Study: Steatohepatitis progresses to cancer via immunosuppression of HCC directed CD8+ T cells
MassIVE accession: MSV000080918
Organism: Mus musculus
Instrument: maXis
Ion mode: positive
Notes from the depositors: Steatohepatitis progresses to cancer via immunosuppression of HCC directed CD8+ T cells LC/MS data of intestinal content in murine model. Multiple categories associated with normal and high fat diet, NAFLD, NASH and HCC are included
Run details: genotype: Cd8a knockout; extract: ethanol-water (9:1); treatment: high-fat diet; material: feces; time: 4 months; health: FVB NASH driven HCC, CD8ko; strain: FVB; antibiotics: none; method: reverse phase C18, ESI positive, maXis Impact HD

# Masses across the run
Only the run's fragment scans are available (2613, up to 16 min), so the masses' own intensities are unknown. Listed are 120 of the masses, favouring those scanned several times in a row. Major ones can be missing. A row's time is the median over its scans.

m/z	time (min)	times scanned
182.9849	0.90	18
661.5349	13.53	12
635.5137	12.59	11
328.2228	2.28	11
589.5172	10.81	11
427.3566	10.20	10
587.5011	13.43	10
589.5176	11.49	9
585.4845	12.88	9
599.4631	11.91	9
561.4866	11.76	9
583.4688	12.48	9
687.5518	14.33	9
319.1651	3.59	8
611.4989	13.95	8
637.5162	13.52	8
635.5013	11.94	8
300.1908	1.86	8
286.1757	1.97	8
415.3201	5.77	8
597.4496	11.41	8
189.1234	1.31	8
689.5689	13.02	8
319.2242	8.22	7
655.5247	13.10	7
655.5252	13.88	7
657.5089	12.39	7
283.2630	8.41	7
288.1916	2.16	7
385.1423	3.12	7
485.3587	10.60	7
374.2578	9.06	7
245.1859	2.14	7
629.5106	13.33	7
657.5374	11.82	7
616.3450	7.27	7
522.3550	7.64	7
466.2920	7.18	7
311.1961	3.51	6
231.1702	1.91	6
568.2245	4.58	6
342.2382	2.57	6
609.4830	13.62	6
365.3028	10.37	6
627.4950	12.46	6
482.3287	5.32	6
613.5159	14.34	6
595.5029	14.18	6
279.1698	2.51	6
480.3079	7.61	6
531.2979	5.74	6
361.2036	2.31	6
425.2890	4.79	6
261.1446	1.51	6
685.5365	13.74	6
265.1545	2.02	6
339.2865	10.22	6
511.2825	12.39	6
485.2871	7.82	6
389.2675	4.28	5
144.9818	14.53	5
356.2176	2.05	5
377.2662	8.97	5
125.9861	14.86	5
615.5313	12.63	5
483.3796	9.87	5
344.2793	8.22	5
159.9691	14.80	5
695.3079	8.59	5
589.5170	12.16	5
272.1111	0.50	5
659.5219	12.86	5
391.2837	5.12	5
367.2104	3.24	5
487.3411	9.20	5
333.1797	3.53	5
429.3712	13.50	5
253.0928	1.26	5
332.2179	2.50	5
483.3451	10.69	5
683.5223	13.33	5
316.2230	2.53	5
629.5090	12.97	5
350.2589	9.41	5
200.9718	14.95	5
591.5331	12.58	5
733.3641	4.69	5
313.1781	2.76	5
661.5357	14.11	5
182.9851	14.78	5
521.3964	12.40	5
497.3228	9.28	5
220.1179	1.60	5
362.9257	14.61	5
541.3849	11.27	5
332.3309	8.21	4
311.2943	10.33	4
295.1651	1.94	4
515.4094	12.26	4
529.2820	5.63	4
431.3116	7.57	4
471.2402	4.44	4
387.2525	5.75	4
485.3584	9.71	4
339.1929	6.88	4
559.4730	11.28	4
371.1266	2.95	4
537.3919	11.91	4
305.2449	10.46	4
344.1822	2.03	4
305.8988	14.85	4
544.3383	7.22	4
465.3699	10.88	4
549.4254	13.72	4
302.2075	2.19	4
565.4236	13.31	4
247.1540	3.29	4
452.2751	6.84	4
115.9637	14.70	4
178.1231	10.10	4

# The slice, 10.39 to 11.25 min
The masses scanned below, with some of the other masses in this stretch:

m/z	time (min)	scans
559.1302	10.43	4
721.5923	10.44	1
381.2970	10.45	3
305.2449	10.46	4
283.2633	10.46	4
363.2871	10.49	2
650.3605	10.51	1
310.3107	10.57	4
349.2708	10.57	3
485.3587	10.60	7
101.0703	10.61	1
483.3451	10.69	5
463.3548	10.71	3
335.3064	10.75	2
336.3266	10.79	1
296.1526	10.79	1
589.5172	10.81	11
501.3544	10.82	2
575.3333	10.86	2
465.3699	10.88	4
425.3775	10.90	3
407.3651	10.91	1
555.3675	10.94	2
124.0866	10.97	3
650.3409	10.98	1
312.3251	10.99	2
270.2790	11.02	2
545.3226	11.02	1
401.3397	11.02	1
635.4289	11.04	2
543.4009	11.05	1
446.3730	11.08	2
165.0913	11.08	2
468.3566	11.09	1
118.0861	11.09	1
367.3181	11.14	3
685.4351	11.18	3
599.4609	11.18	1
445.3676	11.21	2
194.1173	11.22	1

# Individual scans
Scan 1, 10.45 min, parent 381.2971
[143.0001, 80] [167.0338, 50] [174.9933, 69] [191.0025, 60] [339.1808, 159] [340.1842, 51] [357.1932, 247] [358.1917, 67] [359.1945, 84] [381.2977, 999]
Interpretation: Best ion formula, uncertain: C21H42NaO4+. This scan alone may not settle the call.

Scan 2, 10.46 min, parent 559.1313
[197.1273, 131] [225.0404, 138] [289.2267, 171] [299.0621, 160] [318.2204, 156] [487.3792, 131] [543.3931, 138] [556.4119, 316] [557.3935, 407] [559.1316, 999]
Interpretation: No formula scored well. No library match.

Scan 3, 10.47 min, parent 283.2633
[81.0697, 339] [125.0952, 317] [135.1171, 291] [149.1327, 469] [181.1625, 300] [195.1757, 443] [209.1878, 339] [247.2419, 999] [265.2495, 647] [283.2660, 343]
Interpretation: Composition C18H35O2+; not identified further.

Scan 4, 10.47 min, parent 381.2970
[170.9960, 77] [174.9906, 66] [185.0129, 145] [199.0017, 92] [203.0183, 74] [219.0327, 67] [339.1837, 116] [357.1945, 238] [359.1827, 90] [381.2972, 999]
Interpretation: Best ion formula, uncertain: C21H42NaO4+. This scan alone may not settle the call.

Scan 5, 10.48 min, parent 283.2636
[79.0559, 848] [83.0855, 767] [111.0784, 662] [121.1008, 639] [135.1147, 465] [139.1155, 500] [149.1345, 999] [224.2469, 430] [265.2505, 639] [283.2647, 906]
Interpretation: Best ion formula, uncertain: C18H35O2+. Much of the strong signal is not assigned to this ion.

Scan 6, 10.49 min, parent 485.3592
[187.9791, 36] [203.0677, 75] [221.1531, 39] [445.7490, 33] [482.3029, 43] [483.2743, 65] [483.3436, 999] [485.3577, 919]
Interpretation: Best ion formula, uncertain: C29H50NaO4+. This ion alone may not settle the call.

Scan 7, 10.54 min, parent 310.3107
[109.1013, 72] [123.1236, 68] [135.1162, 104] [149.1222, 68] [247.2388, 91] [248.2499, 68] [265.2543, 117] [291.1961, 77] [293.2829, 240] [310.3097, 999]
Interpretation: Best ion formula, uncertain: C20H40NO+.

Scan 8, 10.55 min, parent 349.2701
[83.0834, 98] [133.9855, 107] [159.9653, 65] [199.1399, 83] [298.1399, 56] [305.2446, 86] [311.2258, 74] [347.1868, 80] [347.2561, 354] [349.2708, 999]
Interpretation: Best ion formula, uncertain: C20H38NaO3+. This ion alone may not settle the call.

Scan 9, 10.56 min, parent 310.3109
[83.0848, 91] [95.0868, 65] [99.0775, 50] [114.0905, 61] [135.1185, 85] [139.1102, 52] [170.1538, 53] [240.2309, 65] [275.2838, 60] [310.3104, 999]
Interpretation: Best ion formula, uncertain: C20H40NO+.

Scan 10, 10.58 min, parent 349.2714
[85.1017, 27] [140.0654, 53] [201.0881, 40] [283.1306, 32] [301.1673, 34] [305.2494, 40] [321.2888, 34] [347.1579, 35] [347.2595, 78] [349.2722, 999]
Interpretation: Composition C20H38NaO3+; not identified further. This ion alone may not settle the call.

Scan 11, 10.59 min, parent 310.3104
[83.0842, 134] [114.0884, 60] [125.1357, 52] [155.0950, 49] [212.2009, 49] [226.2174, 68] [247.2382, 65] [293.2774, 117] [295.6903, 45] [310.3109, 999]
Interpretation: Best ion formula, uncertain: C20H40NO+.

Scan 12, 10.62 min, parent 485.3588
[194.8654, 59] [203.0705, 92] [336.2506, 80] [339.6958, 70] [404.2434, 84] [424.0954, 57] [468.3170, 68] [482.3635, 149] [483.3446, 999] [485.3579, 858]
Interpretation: Best ion formula, uncertain: C29H50NaO4+. This ion alone may not settle the call.

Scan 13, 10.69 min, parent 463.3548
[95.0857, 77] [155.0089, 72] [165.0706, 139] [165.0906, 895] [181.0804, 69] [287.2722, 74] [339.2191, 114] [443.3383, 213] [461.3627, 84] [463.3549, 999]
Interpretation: Best ion formula, uncertain: C30H48NaO2+.
Fragment ions:
- 463.3549 precursor
- 287.2722 C21H35+
- 165.0906 C10H13O2+
- 165.0706 C13H9+
- 95.0857 C7H11+

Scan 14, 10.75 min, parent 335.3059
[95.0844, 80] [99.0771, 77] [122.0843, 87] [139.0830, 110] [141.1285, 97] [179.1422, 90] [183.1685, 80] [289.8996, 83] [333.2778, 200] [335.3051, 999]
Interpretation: Best ion formula, uncertain: C21H39N2O+. This scan alone may not settle the call.

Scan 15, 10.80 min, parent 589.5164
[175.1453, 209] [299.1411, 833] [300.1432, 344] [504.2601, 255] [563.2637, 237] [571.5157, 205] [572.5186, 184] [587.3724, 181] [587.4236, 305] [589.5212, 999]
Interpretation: No formula scored well. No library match.

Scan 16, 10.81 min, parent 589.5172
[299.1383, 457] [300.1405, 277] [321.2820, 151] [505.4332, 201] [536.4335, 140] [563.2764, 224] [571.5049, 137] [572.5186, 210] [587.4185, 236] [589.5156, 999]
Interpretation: No formula scored well. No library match.

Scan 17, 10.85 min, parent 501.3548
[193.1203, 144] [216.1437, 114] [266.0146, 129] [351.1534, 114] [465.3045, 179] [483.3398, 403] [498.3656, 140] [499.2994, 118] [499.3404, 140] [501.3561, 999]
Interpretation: Best ion formula, uncertain: C31H49O5+. This scan alone may not settle the call.

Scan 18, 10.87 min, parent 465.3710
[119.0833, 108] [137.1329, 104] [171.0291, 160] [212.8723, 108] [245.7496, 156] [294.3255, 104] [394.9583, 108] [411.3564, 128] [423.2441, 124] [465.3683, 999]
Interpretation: Best ion formula, uncertain: C30H50NaO2+. This ion alone may not settle the call.

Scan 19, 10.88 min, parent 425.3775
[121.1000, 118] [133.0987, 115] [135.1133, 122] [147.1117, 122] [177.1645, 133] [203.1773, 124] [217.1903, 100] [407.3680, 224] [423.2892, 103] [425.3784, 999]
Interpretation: Composition C30H49O+; not identified further.

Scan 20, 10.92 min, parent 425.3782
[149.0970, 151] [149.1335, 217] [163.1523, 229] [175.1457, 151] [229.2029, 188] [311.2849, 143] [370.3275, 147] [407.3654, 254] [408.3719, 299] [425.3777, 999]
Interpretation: Best ion formula, uncertain: C30H49O+.

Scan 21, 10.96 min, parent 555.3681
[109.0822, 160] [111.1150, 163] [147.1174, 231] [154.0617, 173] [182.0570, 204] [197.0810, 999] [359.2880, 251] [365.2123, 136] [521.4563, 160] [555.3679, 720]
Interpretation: Best ion formula, uncertain: C34H51O6+.

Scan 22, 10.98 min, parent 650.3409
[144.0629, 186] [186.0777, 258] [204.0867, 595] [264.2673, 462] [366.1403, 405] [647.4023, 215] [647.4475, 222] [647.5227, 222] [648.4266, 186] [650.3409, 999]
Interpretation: No formula scored well. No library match.

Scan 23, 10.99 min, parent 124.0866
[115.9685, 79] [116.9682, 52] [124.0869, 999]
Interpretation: Best ion formula, uncertain: C6H10N3+.

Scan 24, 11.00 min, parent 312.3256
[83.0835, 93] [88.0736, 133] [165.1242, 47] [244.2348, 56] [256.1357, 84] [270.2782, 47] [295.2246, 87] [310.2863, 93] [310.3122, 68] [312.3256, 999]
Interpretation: Best ion formula, uncertain: C20H42NO+.

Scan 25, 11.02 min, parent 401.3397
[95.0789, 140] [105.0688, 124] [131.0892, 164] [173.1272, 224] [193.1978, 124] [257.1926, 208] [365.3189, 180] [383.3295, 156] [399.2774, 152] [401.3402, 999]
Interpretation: Best ion formula, uncertain: C27H45O2+. This scan alone may not settle the call.

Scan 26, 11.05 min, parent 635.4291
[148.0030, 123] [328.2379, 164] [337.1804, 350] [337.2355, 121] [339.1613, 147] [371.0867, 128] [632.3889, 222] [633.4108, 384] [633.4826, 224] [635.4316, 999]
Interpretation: No formula scored well. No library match.

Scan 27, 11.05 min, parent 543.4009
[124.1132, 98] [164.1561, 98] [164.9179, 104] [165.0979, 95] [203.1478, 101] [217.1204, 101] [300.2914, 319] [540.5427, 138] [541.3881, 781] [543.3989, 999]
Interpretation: No formula scored well. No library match.

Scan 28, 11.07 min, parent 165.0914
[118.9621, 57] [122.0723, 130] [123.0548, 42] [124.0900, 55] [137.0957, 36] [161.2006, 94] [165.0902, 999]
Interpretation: Composition C10H13O2+; not identified further. This scan alone may not settle the call.

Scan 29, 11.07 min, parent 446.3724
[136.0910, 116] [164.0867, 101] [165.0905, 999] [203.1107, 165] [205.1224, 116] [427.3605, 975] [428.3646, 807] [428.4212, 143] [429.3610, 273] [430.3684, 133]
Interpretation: No formula scored well. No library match.

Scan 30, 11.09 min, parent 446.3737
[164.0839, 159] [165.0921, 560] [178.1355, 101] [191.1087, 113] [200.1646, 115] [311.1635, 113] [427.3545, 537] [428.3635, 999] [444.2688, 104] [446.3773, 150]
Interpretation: Best ion formula, uncertain: C27H48N3O2+.
Fragment ions:
- 446.3773 precursor
- 428.3635 C27H46N3O+ (loss of H2O)
- 427.3545 C27H45N3O+•
- 200.1646 C11H22NO2+
- 178.1355 C12H18O+•
- 164.0839 C10H12O2+•

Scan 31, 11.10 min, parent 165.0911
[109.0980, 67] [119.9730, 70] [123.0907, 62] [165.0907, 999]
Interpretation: Best ion formula, uncertain: C10H13O2+. This scan alone may not settle the call.

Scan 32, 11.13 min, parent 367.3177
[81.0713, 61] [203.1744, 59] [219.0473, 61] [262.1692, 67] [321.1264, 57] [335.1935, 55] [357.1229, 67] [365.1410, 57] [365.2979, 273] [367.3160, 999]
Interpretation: Best ion formula, uncertain: C21H44NaO3+. This scan alone may not settle the call.

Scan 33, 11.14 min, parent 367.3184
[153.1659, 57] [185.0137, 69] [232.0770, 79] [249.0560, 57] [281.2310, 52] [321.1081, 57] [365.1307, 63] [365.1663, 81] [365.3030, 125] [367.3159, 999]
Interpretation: Best ion formula, uncertain: C21H44NaO3+. This scan alone may not settle the call.

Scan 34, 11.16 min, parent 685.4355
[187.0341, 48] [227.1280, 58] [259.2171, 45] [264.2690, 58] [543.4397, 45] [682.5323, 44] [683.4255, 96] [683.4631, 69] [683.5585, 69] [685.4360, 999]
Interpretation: Best ion formula, uncertain: C42H63NaO4P+. This ion alone may not settle the call.

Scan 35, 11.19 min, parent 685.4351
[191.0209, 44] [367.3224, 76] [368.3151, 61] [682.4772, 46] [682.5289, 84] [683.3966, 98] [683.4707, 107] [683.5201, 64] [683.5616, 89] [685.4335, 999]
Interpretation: Composition C42H63NaO4P+; not identified further. This ion alone may not settle the call.

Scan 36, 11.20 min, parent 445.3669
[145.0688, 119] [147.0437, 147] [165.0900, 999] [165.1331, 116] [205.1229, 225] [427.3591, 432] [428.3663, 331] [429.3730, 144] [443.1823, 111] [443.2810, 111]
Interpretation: Ion C29H49O3+, likely [M+H]+ of C29H48O3; structure open.
Fragment ions:
- 428.3663 C29H48O2+•
- 205.1229 C13H17O2+
- 165.0900 C10H13O2+
- 147.0437 C9H7O2+

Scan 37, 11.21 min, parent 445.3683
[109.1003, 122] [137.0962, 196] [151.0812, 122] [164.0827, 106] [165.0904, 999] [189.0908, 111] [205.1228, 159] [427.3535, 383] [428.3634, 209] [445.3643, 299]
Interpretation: Best ion formula, uncertain: C29H49O3+.
Fragment ions:
- 445.3643 precursor
- 428.3634 C29H48O2+•
- 205.1228 C13H17O2+
- 189.0908 C12H13O2+
- 165.0904 C10H13O2+
- 164.0827 C10H12O2+•
- 137.0962 C9H13O+
- 109.1003 C8H13+

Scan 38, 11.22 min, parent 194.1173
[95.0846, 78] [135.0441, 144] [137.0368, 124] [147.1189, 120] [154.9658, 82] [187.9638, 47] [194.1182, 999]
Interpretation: Composition C11H16NO2+; not identified further.

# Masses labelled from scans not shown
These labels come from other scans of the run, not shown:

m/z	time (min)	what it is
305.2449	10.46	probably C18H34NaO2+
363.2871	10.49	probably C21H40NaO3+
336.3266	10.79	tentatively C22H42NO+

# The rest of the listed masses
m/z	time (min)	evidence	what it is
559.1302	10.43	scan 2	unknown
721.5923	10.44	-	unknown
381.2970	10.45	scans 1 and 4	tentatively C21H42NaO4+
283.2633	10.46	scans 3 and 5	probably C18H35O2+
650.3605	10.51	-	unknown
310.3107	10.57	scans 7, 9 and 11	tentatively C20H40NO+
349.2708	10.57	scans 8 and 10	tentatively C20H38NaO3+
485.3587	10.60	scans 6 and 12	tentatively C29H50NaO4+
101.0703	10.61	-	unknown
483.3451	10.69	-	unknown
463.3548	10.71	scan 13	tentatively C30H48NaO2+
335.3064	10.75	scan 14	tentatively C21H39N2O+
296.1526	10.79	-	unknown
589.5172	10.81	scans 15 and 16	unknown
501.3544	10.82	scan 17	tentatively C31H49O5+
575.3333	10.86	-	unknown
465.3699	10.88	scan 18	tentatively C30H50NaO2+
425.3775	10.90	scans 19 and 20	probably C30H49O+
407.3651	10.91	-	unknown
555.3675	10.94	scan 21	tentatively C34H51O6+
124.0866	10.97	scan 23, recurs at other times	tentatively C6H10N3+ (perhaps background, or a peak's tail)
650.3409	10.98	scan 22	unknown
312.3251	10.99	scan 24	tentatively C20H42NO+
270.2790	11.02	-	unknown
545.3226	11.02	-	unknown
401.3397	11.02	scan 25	tentatively C27H45O2+
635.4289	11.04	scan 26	unknown
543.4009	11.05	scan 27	unknown
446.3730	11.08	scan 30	tentatively C27H48N3O2+
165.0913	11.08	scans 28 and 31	probably C10H13O2+
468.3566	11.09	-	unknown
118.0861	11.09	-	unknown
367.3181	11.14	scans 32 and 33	tentatively C21H44NaO3+
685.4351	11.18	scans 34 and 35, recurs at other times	tentatively C42H63NaO4P+ (perhaps background, or a peak's tail)
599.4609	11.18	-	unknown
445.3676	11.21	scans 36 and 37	probably C29H48O3 [M+H]+
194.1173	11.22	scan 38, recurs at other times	probably C11H16NO2+ (perhaps background, or a peak's tail)